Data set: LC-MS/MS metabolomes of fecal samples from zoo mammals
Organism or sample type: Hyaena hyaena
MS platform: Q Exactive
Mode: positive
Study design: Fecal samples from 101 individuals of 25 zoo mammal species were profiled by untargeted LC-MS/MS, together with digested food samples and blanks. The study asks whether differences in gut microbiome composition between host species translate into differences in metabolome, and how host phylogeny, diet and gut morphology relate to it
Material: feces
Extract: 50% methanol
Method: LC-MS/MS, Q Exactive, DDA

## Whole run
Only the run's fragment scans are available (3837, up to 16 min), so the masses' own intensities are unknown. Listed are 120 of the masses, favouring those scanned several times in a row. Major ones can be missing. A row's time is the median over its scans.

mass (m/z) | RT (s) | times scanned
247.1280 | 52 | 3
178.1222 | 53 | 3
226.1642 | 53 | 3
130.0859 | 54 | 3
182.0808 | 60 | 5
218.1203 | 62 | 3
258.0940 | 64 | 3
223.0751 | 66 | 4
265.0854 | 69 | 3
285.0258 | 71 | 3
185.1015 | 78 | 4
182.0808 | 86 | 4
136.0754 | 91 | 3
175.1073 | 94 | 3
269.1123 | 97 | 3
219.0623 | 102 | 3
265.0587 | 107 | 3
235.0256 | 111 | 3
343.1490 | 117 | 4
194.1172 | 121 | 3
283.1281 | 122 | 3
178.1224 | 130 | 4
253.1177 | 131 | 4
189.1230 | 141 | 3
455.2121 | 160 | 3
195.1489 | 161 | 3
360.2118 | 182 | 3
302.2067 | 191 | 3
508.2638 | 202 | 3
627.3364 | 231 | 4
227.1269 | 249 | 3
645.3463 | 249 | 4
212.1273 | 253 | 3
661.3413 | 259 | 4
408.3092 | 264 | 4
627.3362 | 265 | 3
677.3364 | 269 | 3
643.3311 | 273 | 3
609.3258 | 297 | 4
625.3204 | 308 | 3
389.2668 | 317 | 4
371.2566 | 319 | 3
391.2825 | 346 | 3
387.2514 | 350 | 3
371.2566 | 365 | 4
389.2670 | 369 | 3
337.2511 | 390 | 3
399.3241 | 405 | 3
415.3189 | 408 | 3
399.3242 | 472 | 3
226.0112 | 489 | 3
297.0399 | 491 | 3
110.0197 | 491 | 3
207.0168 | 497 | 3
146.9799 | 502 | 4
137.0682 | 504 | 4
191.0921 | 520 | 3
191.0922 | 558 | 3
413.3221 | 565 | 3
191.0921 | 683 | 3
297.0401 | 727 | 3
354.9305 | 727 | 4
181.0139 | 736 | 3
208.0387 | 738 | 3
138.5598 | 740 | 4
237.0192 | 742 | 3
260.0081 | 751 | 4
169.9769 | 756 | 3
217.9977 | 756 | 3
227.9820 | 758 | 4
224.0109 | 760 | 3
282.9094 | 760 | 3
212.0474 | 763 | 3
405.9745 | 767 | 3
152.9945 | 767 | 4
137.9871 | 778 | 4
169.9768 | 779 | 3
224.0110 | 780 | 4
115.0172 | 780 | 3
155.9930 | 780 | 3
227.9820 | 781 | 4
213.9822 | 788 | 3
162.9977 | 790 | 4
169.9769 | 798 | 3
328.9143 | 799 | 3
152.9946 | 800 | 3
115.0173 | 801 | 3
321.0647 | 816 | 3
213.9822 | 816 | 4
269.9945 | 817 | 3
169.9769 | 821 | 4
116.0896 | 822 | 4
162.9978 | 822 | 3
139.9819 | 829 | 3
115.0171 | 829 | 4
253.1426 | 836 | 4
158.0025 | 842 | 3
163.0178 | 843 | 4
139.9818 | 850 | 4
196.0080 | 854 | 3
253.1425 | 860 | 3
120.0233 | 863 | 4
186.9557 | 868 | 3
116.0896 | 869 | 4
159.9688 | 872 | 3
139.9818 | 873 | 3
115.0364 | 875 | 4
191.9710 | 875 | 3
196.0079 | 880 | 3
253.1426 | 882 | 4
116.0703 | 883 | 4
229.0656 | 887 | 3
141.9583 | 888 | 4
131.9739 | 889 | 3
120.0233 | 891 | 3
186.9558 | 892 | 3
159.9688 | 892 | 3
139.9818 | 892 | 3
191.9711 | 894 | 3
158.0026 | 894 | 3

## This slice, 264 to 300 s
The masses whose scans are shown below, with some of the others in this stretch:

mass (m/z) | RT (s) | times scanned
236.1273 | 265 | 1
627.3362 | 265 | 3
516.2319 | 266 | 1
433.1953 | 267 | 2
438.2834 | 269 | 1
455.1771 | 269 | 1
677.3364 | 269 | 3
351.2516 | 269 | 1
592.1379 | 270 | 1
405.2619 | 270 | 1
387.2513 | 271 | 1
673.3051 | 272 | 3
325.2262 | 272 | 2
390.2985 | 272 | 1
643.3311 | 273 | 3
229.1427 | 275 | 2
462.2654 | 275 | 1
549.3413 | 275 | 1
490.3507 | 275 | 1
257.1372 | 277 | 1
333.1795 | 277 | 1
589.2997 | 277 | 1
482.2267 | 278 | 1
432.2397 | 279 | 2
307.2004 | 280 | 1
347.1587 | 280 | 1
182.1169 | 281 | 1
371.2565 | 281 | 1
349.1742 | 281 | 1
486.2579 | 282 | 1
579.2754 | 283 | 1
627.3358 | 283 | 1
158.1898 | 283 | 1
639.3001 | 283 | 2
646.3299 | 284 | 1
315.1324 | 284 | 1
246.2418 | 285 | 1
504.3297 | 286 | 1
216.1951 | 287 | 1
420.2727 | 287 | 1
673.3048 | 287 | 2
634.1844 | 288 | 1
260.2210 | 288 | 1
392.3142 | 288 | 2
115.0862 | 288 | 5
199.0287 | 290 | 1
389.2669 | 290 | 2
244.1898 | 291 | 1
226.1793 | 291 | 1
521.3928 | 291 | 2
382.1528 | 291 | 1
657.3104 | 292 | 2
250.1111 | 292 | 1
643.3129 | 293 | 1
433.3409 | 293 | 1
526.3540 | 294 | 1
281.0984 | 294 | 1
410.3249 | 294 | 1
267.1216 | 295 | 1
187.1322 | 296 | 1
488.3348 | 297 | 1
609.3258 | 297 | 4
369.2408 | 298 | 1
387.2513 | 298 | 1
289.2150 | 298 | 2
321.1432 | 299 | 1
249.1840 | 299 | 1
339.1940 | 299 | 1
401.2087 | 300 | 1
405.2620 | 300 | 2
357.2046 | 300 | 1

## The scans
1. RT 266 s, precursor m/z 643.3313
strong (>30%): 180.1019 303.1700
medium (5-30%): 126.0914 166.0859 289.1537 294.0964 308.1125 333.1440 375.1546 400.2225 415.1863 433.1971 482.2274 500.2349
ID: Ion C33H47N4O9+, likely [M+H]+ of C33H46N4O9; structure open.
Peak assignments: 126.0914 C7H12NO+ | 166.0859 C9H12NO2+ | 180.1019 C10H14NO2+ | 289.1537 C16H21N2O3+ | 294.0964 C14H16NO6+ | 303.1700 C17H23N2O3+ | 308.1125 C15H18NO6+ | 333.1440 C17H21N2O5+ | 375.1546 C19H23N2O6+ | 400.2225 C22H30N3O4+ | 415.1863 C22H27N2O6+ | 433.1971 C22H29N2O7+ | 482.2274 C26H32N3O6+

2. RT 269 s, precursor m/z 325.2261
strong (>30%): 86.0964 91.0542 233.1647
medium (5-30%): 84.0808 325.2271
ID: Level 2: Denatonium | C21H29N2O | [M]+ | CC[N+](CC)(CC(=O)Nc1c(C)cccc1C)Cc1ccccc1.
Peak assignments: 84.0808 C5H10N+ | 86.0964 C5H12N+ | 91.0542 C7H7+ benzyl/tropylium | 233.1647 C14H21N2O+ | 325.2271 C21H29N2O+ precursor

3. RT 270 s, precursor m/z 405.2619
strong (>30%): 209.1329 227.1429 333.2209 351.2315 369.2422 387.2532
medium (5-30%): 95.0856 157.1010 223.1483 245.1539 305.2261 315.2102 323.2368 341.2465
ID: Ion C24H37O5+, likely [M+H]+ of C24H36O5; structure open. Likely class: Steroids and steroid derivatives.
Ranked candidates for C24H36O5 [M+H]+: 12alpha-hydroxy-3,7-diketocholanic acid, CC(CCC(=O)O)C1CCC2C3C(=O)CC4CC(=O)CCC4(C)C3CC(O)C12C: 0.15 | 3alpha,12alpha-Dihydroxy-6-oxo-5beta-chol-7-en-24-oic Acid, CC(CCC(=O)O)C1CCC2C3=CC(=O)C4CC(O)CCC4(C)C3CC(O)C21C: 0.09 | 6,7-diketolithocholic acid, CC(CCC(=O)O)C1CCC2C3C(=O)C(=O)C4CC(O)CCC4(C)C3CCC12C: 0.04 | 3alpha-Hydroxy-1,7-dioxo-5beta-cholan-24-oic Acid, CC(CCC(=O)O)C1CCC2C3C(=O)CC4CC(O)CC(=O)C4(C)C3CCC12C: 0.04 | 2beta,3beta-Dihydroxy-6-oxo-5alpha-chol-7-en-24-oic acid, CC(CCC(=O)O)C1CCC2C3=CC(=O)C4CC(O)C(O)CC4(C)C3CCC21C: 0.03 | something else: 0.65
Peak assignments: 95.0856 C7H11+ | 157.1010 C12H13+ | 209.1329 C16H17+ | 227.1429 C16H19O+ | 245.1539 C16H21O2+ | 305.2261 C23H29+ | 315.2102 C24H27+ | 323.2368 C23H31O+ | 333.2209 C24H29O+ | 341.2465 C23H33O2+ | 351.2315 C24H31O2+ | 369.2422 C24H33O3+ | 387.2532 C24H35O4+

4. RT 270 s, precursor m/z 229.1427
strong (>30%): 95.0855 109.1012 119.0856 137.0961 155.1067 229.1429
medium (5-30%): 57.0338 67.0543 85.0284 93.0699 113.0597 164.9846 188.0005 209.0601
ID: Ion C12H21O4+, likely [M+H]+ of C12H20O4; structure open.
Peak assignments: 57.0338 C3H5O+ | 67.0543 C5H7+ | 85.0284 C4H5O2+ | 93.0699 C7H9+ | 95.0855 C7H11+ | 109.1012 C8H13+ | 113.0597 C6H9O2+ | 119.0856 C9H11+ | 137.0961 C9H13O+ | 155.1067 C9H15O2+ | 229.1429 C12H21O4+ precursor

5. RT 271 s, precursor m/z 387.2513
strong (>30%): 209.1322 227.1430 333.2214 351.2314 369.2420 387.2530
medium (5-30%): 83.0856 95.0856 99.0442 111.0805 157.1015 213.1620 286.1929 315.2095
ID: Elutes with scan 3, and the two masses fit one molecule, C24H36O5, as [M+H]+ there and [M+H-H2O]+ here. The ion is then C24H35O4+.
Peak assignments: 83.0856 C6H11+ | 95.0856 C7H11+ | 99.0442 C5H7O2+ | 111.0805 C7H11O+ | 157.1015 C12H13+ | 209.1322 C16H17+ | 227.1430 C16H19O+ | 286.1929 C19H26O2+• | 315.2095 C24H27+ | 333.2214 C24H29O+ | 351.2314 C24H31O2+ | 369.2420 C24H33O3+ | 387.2530 C24H35O4+ precursor

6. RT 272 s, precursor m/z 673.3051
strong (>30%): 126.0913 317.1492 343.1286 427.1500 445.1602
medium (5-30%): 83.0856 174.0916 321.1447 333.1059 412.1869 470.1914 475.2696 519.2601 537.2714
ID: Low-mass fragments fit 126.0913 C7H12NO+, 83.0856 C6H11+. Formula candidates: C33H45N4O11+ 0.10.

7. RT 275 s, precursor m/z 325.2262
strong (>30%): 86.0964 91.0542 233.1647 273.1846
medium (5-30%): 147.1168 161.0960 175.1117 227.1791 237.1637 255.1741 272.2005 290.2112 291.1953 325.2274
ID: [M]+ of C21H29N2O, probably Denatonium, CC[N+](CC)(CC(=O)Nc1c(C)cccc1C)Cc1ccccc1.
Ranked candidates for C21H29N2O [M]+: Denatonium, CC[N+](CC)(CC(=O)Nc1c(C)cccc1C)Cc1ccccc1: 0.83 | something else: 0.17
Peak assignments: 86.0964 C5H12N+ | 91.0542 C7H7+ benzyl/tropylium | 147.1168 C11H15+ | 161.0960 C11H13O+ | 175.1117 C12H15O+ | 227.1791 C17H23+ | 233.1647 C14H21N2O+ | 237.1637 C18H21+ | 255.1741 C18H23O+ | 272.2005 C18H26NO+ | 325.2274 C21H29N2O+ precursor

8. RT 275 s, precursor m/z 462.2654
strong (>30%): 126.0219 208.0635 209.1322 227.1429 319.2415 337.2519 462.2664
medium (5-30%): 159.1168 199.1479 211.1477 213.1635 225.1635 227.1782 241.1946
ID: Best ion formula, uncertain: C26H40NO4S+.
Peak assignments: 126.0219 C2H8NO3S+ | 159.1168 C12H15+ | 199.1479 C15H19+ | 208.0635 C7H14NO4S+ | 209.1322 C16H17+ | 211.1477 C16H19+ | 213.1635 C16H21+ | 225.1635 C17H21+ | 227.1429 C16H19O+ | 241.1946 C18H25+ | 319.2415 C24H31+ | 337.2519 C24H33O+ | 462.2664 C26H40NO4S+ precursor

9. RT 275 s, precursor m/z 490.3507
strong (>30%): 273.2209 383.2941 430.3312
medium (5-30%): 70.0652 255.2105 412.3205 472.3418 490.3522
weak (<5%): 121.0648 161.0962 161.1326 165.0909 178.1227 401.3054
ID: Composition C29H48NO5+; not identified further. Likely class: Steroids and steroid derivatives.
Peak assignments: 70.0652 C4H8N+ | 161.0962 C11H13O+ | 161.1326 C12H17+ | 255.2105 C19H27+ | 273.2209 C19H29O+ | 383.2941 C26H39O2+ | 412.3205 C27H42NO2+ | 430.3312 C27H44NO3+ | 472.3418 C29H46NO4+ | 490.3522 C29H48NO5+ precursor

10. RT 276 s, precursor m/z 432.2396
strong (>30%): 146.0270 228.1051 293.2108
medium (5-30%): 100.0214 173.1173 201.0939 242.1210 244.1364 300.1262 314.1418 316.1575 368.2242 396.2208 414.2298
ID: Ion C21H38NO6S+, likely [M+H]+ of C21H37NO6S; structure open.
Ranked candidates for C21H37NO6S [M+H]+: CCCCCC(O)C(C=CC(=O)CCCCCCCC(=O)O)SCC(N)C(=O)O (in silico): 0.13 | CCCCCC1OC1C(CC(=O)CCCCCCCC(=O)O)SCC(N)C(=O)O (in silico): 0.07 | something else: 0.80
Peak assignments: 100.0214 C4H6NS+ | 146.0270 C5H8NO2S+ | 173.1173 C9H17O3+ | 201.0939 C10H17O2S+ | 228.1051 C11H18NO2S+ | 242.1210 C12H20NO2S+ | 244.1364 C12H22NO2S+ | 293.2108 C18H29O3+ | 300.1262 C14H22NO4S+ | 314.1418 C15H24NO4S+ | 316.1575 C15H26NO4S+ | 368.2242 C20H34NO3S+ | 396.2208 C21H34NO4S+ | 414.2298 C21H36NO5S+

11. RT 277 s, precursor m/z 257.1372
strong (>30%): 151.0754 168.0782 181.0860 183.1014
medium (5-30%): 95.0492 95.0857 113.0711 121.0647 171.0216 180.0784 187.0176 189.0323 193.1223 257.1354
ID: Ion C13H21O5+, likely [M+H]+ of C13H20O5; structure open.
Peak assignments: 95.0492 C6H7O+ | 95.0857 C7H11+ | 121.0647 C8H9O+ | 151.0754 C9H11O2+ | 168.0782 C9H12O3+• | 180.0784 C10H12O3+• | 181.0860 C10H13O3+ | 183.1014 C10H15O3+ | 193.1223 C12H17O2+ | 257.1354 C13H21O5+ precursor

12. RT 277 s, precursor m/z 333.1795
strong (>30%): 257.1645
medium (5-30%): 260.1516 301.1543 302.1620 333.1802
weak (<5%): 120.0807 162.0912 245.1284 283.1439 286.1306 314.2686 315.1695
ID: Ion C18H25N2O4+, likely [M+H]+ of C18H24N2O4; structure open.
Peak assignments: 257.1645 C16H21N2O+ | 301.1543 C17H21N2O3+ | 333.1802 C18H25N2O4+ precursor

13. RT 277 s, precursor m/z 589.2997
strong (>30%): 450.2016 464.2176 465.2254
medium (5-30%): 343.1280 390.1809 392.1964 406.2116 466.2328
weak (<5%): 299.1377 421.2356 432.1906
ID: Ion C33H41N4O6+, likely [M+H]+ of C33H40N4O6; structure open. Likely class: Tetrapyrroles and derivatives.
Ranked candidates for C33H40N4O6 [M+H]+: CC=C1C(=CC2=NC(=Cc3[nH]c(CC4NC(=O)C(CC)=C4C)c(C)c3CCC(=O)O)C(CCC(=O)O)=C2C)NC(=O)C1C (in silico): 0.13 | something else: 0.87
Peak assignments: 343.1280 C18H19N2O5+ | 390.1809 C23H24N3O3+ | 392.1964 C23H26N3O3+ | 406.2116 C24H28N3O3+ | 450.2016 C25H28N3O5+ | 464.2176 C26H30N3O5+ | 466.2328 C26H32N3O5+

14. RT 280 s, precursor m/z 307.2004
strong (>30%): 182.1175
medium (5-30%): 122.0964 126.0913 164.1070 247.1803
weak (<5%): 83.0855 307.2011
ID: Best ion formula, uncertain: C17H27N2O3+.
Peak assignments: 122.0964 C8H12N+ | 126.0913 C7H12NO+ | 164.1070 C10H14NO+ | 182.1175 C10H16NO2+ | 247.1803 C15H23N2O+ | 307.2011 C17H27N2O3+ precursor

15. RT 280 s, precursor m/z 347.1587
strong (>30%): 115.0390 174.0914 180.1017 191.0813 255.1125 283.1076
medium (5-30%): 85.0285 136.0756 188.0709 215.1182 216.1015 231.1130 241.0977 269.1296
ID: Ion C18H23N2O5+, likely [M+H]+ of C18H22N2O5; structure open.
Ranked candidates for C18H22N2O5 [M+H]+: CCOC(=O)C(Cc1c[nH]c2ccccc12)NC(=O)CCC(=O)OC: 0.06 | CCOC(=O)C1C(c2ccc(OC)cc2)C2C(=O)NN=C2CC1(C)O: 0.05 | something else: 0.89
Peak assignments: 85.0285 C4H5O2+ | 115.0390 C5H7O3+ | 136.0756 C8H10NO+ | 174.0914 C11H12NO+ | 180.1017 C10H14NO2+ | 188.0709 C11H10NO2+ | 191.0813 C10H11N2O2+ | 215.1182 C13H15N2O+ | 216.1015 C13H14NO2+ | 231.1130 C13H15N2O2+ | 241.0977 C14H13N2O2+ | 255.1125 C15H15N2O2+ | 283.1076 C16H15N2O3+

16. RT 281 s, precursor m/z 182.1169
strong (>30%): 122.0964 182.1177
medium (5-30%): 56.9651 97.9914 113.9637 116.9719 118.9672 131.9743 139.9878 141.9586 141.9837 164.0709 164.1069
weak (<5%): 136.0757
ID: Ion C10H16NO2+, likely [M+H]+ of C10H15NO2; structure open.
Peak assignments: 122.0964 C8H12N+ | 136.0757 C8H10NO+ | 164.1069 C10H14NO+ | 182.1177 C10H16NO2+ precursor

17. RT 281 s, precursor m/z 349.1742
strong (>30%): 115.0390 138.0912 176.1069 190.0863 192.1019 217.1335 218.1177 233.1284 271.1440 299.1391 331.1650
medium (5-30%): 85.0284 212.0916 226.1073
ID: Composition C18H25N2O5+; not identified further.
Peak assignments: 85.0284 C4H5O2+ | 115.0390 C5H7O3+ | 138.0912 C8H12NO+ | 176.1069 C11H14NO+ | 190.0863 C11H12NO2+ | 192.1019 C11H14NO2+ | 212.0916 C10H14NO4+ | 217.1335 C13H17N2O+ | 218.1177 C13H16NO2+ | 226.1073 C11H16NO4+ | 233.1284 C13H17N2O2+ | 271.1440 C16H19N2O2+ | 299.1391 C17H19N2O3+ | 331.1650 C18H23N2O4+

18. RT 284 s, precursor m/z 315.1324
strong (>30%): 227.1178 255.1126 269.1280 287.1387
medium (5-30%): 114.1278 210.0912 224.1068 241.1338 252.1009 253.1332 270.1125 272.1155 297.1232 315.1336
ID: Ion C17H19N2O4+, likely [M+H]+ of C17H18N2O4; structure open.
Ranked candidates for C17H18N2O4 [M+H]+: C=CC1=C(C)C(=O)NC1=Cc1[nH]c(C=O)c(CCC(=O)O)c1C: 0.18 | C=CC1=C(C)C(=Cc2[nH]c(C=O)c(CCC(=O)O)c2C)NC1=O: 0.09 | something else: 0.73
Peak assignments: 210.0912 C14H12NO+ | 224.1068 C15H14NO+ | 227.1178 C14H15N2O+ | 241.1338 C15H17N2O+ | 252.1009 C16H14NO2+ | 253.1332 C16H17N2O+ | 255.1126 C15H15N2O2+ | 269.1280 C16H17N2O2+ | 270.1125 C16H16NO3+ | 272.1155 C15H16N2O3+• | 287.1387 C16H19N2O3+ | 297.1232 C17H17N2O3+ | 315.1336 C17H19N2O4+ precursor

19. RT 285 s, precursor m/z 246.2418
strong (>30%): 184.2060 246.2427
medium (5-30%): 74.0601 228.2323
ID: Ion C14H32NO2+, likely [M+H]+ of C14H31NO2; structure open.
Peak assignments: 74.0601 C3H8NO+ | 184.2060 C12H26N+ | 228.2323 C14H30NO+ | 246.2427 C14H32NO2+ precursor

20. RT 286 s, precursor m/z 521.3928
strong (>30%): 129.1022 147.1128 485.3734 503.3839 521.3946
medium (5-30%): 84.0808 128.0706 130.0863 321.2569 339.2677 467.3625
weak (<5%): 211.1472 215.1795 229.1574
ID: C30H52N2O5, seen as [M+H]+. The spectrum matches Lys-DCA, C(CC(=O)NC(CCCCN)C(=O)O)C(C)C1CCC2C3CCC4CC(O)CCC4(C)C3CC(O)C12C (MSI level 2). Could also be Lys-CDCA (CC(CCC(=O)NC(CCCCN)C(=O)O)C1CCC2C3C(O)CC4CC(O)CCC4(C)C3CCC12C).
Peak assignments: 84.0808 C5H10N+ | 128.0706 C6H10NO2+ | 129.1022 C6H13N2O+ | 130.0863 C6H12NO2+ | 147.1128 C6H15N2O2+ | 211.1472 C16H19+ | 215.1795 C16H23+ | 467.3625 C30H47N2O2+ | 485.3734 C30H49N2O3+ | 503.3839 C30H51N2O4+ | 521.3946 C30H53N2O5+ precursor

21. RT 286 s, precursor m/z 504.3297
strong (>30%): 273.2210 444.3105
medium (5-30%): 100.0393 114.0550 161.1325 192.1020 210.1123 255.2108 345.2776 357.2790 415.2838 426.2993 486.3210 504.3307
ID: Composition C29H46NO6+; not identified further. Likely class: Steroids and steroid derivatives.
Peak assignments: 100.0393 C4H6NO2+ | 114.0550 C5H8NO2+ | 161.1325 C12H17+ | 192.1020 C11H14NO2+ | 210.1123 C11H16NO3+ | 255.2108 C19H27+ | 273.2210 C19H29O+ | 345.2776 C23H37O2+ | 357.2790 C24H37O2+ | 415.2838 C26H39O4+ | 426.2993 C27H40NO3+ | 444.3105 C27H42NO4+ | 486.3210 C29H44NO5+ | 504.3307 C29H46NO6+ precursor

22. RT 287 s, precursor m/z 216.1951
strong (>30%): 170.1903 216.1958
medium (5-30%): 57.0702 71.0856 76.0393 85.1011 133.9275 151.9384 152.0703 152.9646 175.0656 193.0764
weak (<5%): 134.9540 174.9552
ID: Ion C12H26NO2+, likely [M+H]+ of C12H25NO2; structure open. Likely class: Carboxylic acids and derivatives.
Peak assignments: 57.0702 C4H9+ | 71.0856 C5H11+ | 76.0393 C2H6NO2+ | 85.1011 C6H13+ | 170.1903 C11H24N+ | 216.1958 C12H26NO2+ precursor

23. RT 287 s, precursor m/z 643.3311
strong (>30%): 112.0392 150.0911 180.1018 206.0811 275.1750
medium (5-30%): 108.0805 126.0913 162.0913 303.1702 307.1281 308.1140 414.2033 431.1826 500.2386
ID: Best ion formula, uncertain: C33H47N4O9+. This ion alone may not settle the call.
Peak assignments: 108.0805 C7H10N+ | 112.0392 C5H6NO2+ | 126.0913 C7H12NO+ | 150.0911 C9H12NO+ | 162.0913 C10H12NO+ | 180.1018 C10H14NO2+ | 206.0811 C11H12NO3+ | 275.1750 C16H23N2O2+ | 303.1702 C17H23N2O3+ | 307.1281 C15H19N2O5+ | 414.2033 C22H28N3O5+ | 431.1826 C22H27N2O7+ | 500.2386 C26H34N3O7+

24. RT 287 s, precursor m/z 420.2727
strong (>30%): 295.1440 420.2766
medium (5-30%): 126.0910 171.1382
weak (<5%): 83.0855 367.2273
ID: Low-mass fragments fit 171.1382 C10H19O2+, 126.0910 C7H12NO+.

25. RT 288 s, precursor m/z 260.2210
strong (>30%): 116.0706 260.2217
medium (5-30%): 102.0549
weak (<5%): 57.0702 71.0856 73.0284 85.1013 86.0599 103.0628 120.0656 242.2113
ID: Ion C14H30NO3+, likely [M+H]+ of C14H29NO3; structure open.
Peak assignments: 102.0549 C4H8NO2+ | 116.0706 C5H10NO2+ | 242.2113 C14H28NO2+ | 260.2217 C14H30NO3+ precursor

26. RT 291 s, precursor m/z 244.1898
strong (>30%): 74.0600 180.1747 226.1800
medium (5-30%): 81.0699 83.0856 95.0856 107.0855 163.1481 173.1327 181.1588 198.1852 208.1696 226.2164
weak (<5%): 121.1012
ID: Ion C13H26NO3+, likely [M+H]+ of C13H25NO3; structure open. Likely class: Fatty Acyls.
Ranked candidates for C13H25NO3 [M+H]+: 13-amino-13-oxotridecanoic acid, NC(=O)CCCCCCCCCCCC(=O)O (in silico): 0.21 | something else: 0.79
Peak assignments: 74.0600 C3H8NO+ | 81.0699 C6H9+ | 83.0856 C6H11+ | 95.0856 C7H11+ | 107.0855 C8H11+ | 121.1012 C9H13+ | 163.1481 C12H19+ | 173.1327 C13H17+ | 180.1747 C12H22N+ | 181.1588 C12H21O+ | 198.1852 C12H24NO+ | 208.1696 C13H22NO+ | 226.1800 C13H24NO2+

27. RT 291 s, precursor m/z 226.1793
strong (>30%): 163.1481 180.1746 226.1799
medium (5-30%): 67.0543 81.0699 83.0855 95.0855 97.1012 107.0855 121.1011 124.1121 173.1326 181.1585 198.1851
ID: Appears at about the same time as scan 26, and together they fit one molecule, C13H25NO3, as [M+H]+ there and [M+H-H2O]+ here. The ion is then C13H24NO2+.
Peak assignments: 67.0543 C5H7+ | 81.0699 C6H9+ | 83.0855 C6H11+ | 95.0855 C7H11+ | 97.1012 C7H13+ | 107.0855 C8H11+ | 121.1011 C9H13+ | 124.1121 C8H14N+ | 163.1481 C12H19+ | 173.1326 C13H17+ | 180.1746 C12H22N+ | 181.1585 C12H21O+ | 198.1851 C12H24NO+ | 226.1799 C13H24NO2+ precursor

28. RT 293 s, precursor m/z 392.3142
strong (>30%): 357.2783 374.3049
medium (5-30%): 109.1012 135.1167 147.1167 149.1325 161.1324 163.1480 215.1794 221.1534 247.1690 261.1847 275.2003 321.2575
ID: Composition C24H42NO3+; not identified further.
Peak assignments: 109.1012 C8H13+ | 135.1167 C10H15+ | 147.1167 C11H15+ | 149.1325 C11H17+ | 161.1324 C12H17+ | 163.1480 C12H19+ | 215.1794 C16H23+ | 221.1534 C14H21O2+ | 247.1690 C16H23O2+ | 261.1847 C17H25O2+ | 275.2003 C18H27O2+ | 321.2575 C24H33+ | 357.2783 C24H37O2+ | 374.3049 C24H40NO2+

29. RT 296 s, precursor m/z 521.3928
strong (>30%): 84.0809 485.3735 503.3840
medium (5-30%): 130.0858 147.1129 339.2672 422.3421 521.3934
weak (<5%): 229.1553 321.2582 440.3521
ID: Ion C30H53N2O5+, likely [M+H]+ of C30H52N2O5; structure open. Likely class: Steroids and steroid derivatives.
Ranked candidates for C30H52N2O5 [M+H]+: Lys-CDCA, CC(CCC(=O)NC(CCCCN)C(=O)O)C1CCC2C3C(O)CC4CC(O)CCC4(C)C3CCC12C: 0.05 | CC(CCC(=O)NCCCCC(N)C(=O)O)C1CCC2C3C(O)CC4CC(O)CCC4(C)C3CCC12C (in silico): 0.04 | CC(CCC(=O)NCCCCC(N)C(=O)O)C1CCC2C3CCC4CC(O)CCC4(C)C3CC(O)C12C: 0.04 | CC(CCC(=O)NCCCCC(N)C(=O)O)C1CCC2C3CC(O)C4CC(O)CCC4(C)C3CCC12C (in silico): 0.04 | something else: 0.83
Peak assignments: 84.0809 C5H10N+ | 130.0858 C6H12NO2+ | 147.1129 C6H15N2O2+ | 422.3421 C29H44NO+ | 485.3735 C30H49N2O3+ | 503.3840 C30H51N2O4+ | 521.3934 C30H53N2O5+ precursor

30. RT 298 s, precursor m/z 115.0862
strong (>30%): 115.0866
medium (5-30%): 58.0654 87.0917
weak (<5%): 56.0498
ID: Tentatively 1,3-Dimethyl-2-imidazolidinone, CN1CCN(C)C1=O (C5H10N2O, [M+H]+).
Ranked candidates for C5H10N2O [M+H]+: 1,3-Dimethyl-2-imidazolidinone, CN1CCN(C)C1=O: 0.68 | 1-methylpiperazin-2-one, CN1CCNCC1=O: 0.07 | something else: 0.25
Peak assignments: 56.0498 C3H6N+ | 58.0654 C3H8N+ | 87.0917 C4H11N2+ | 115.0866 C5H11N2O+ precursor

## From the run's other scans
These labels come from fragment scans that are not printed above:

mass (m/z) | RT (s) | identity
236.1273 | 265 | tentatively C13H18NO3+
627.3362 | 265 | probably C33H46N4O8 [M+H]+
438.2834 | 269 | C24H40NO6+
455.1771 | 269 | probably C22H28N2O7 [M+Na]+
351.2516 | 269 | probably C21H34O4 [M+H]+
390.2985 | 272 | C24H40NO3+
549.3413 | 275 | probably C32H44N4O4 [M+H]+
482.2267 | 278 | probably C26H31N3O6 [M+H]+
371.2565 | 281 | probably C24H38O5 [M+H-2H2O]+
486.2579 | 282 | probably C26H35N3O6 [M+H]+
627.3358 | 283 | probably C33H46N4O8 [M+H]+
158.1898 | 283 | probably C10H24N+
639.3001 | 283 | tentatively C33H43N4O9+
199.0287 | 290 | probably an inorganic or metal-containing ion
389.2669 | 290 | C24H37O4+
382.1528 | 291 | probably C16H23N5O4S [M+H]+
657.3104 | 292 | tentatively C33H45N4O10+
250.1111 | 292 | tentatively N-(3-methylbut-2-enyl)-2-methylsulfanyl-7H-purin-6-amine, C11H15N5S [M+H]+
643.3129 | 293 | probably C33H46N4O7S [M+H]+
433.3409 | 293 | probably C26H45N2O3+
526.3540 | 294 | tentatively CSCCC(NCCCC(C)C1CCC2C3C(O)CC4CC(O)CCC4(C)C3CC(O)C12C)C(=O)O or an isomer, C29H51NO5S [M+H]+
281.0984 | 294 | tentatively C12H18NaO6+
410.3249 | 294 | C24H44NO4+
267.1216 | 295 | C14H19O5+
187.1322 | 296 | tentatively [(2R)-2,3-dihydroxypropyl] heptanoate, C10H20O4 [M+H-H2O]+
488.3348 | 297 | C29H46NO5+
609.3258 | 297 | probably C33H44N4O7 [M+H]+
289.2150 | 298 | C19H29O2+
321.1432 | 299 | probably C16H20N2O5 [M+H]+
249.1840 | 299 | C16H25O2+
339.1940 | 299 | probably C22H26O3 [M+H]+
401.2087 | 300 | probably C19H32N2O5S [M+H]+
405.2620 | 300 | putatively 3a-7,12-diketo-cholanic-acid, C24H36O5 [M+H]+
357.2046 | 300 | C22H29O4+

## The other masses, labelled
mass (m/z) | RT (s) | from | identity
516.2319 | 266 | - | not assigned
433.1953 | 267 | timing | probably [M+H]+ of the molecule that gives 455.1771 (C22H28N2O7)
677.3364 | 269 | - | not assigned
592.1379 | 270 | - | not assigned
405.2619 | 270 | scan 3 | probably C24H36O5 [M+H]+
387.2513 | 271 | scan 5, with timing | probably [M+H-H2O]+ of the molecule that gives 405.2619 (C24H36O5)
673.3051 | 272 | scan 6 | not assigned
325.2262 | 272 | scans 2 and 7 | putatively Denatonium, C21H29N2O [M]+, usually a lab contaminant
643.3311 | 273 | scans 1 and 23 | probably C33H46N4O9 [M+H]+
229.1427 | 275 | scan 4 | probably C12H20O4 [M+H]+
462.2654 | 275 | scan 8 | tentatively C26H40NO4S+
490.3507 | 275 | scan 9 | C29H48NO5+
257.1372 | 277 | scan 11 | probably C13H20O5 [M+H]+
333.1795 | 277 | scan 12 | probably C18H24N2O4 [M+H]+
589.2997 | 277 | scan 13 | probably C33H40N4O6 [M+H]+
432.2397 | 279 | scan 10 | probably C21H37NO6S [M+H]+
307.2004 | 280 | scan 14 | tentatively C17H27N2O3+
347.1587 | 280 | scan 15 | probably C18H22N2O5 [M+H]+
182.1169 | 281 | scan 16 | probably C10H15NO2 [M+H]+
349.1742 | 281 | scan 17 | C18H25N2O5+
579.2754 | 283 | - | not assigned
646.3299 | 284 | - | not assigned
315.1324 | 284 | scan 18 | probably C17H18N2O4 [M+H]+
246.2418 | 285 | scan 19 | probably C14H31NO2 [M+H]+
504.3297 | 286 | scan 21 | C29H46NO6+
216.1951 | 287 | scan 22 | probably C12H25NO2 [M+H]+
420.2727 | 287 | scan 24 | not assigned
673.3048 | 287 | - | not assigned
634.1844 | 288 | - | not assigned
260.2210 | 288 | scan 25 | probably C14H29NO3 [M+H]+
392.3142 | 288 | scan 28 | C24H42NO3+
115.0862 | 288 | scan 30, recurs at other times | tentatively 1,3-Dimethyl-2-imidazolidinone, C5H10N2O [M+H]+ (perhaps background, or a peak's tail)
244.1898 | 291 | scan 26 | probably C13H25NO3 [M+H]+
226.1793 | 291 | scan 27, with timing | probably [M+H-H2O]+ of the molecule that gives 244.1898 (C13H25NO3)
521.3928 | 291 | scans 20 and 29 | putatively Lys-DCA or an isomer, C30H52N2O5 [M+H]+
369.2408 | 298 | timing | probably [M+H-2H2O]+ of the molecule that gives 405.2620 (putatively 3a-7,12-diketo-cholanic-acid)
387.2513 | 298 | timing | probably [M+H-H2O]+ of the molecule that gives 405.2620 (putatively 3a-7,12-diketo-cholanic-acid)

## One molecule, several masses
- At 269 s, 2 masses probably come from one molecule, C22H28N2O7: 455.1771 [M+Na]+ and 433.1953 [M+H]+.
- At 270 s, 2 masses probably come from one molecule, C24H36O5: 405.2619 [M+H]+ and 387.2513 [M+H-H2O]+.
- At 291 s, 2 masses probably come from one molecule, C13H25NO3: 244.1898 [M+H]+ and 226.1793 [M+H-H2O]+.
- At 300 s, 3 masses probably come from one molecule, putatively 3a-7,12-diketo-cholanic-acid (C24H36O5): 405.2620 [M+H]+, 387.2513 [M+H-H2O]+ and 369.2408 [M+H-2H2O]+.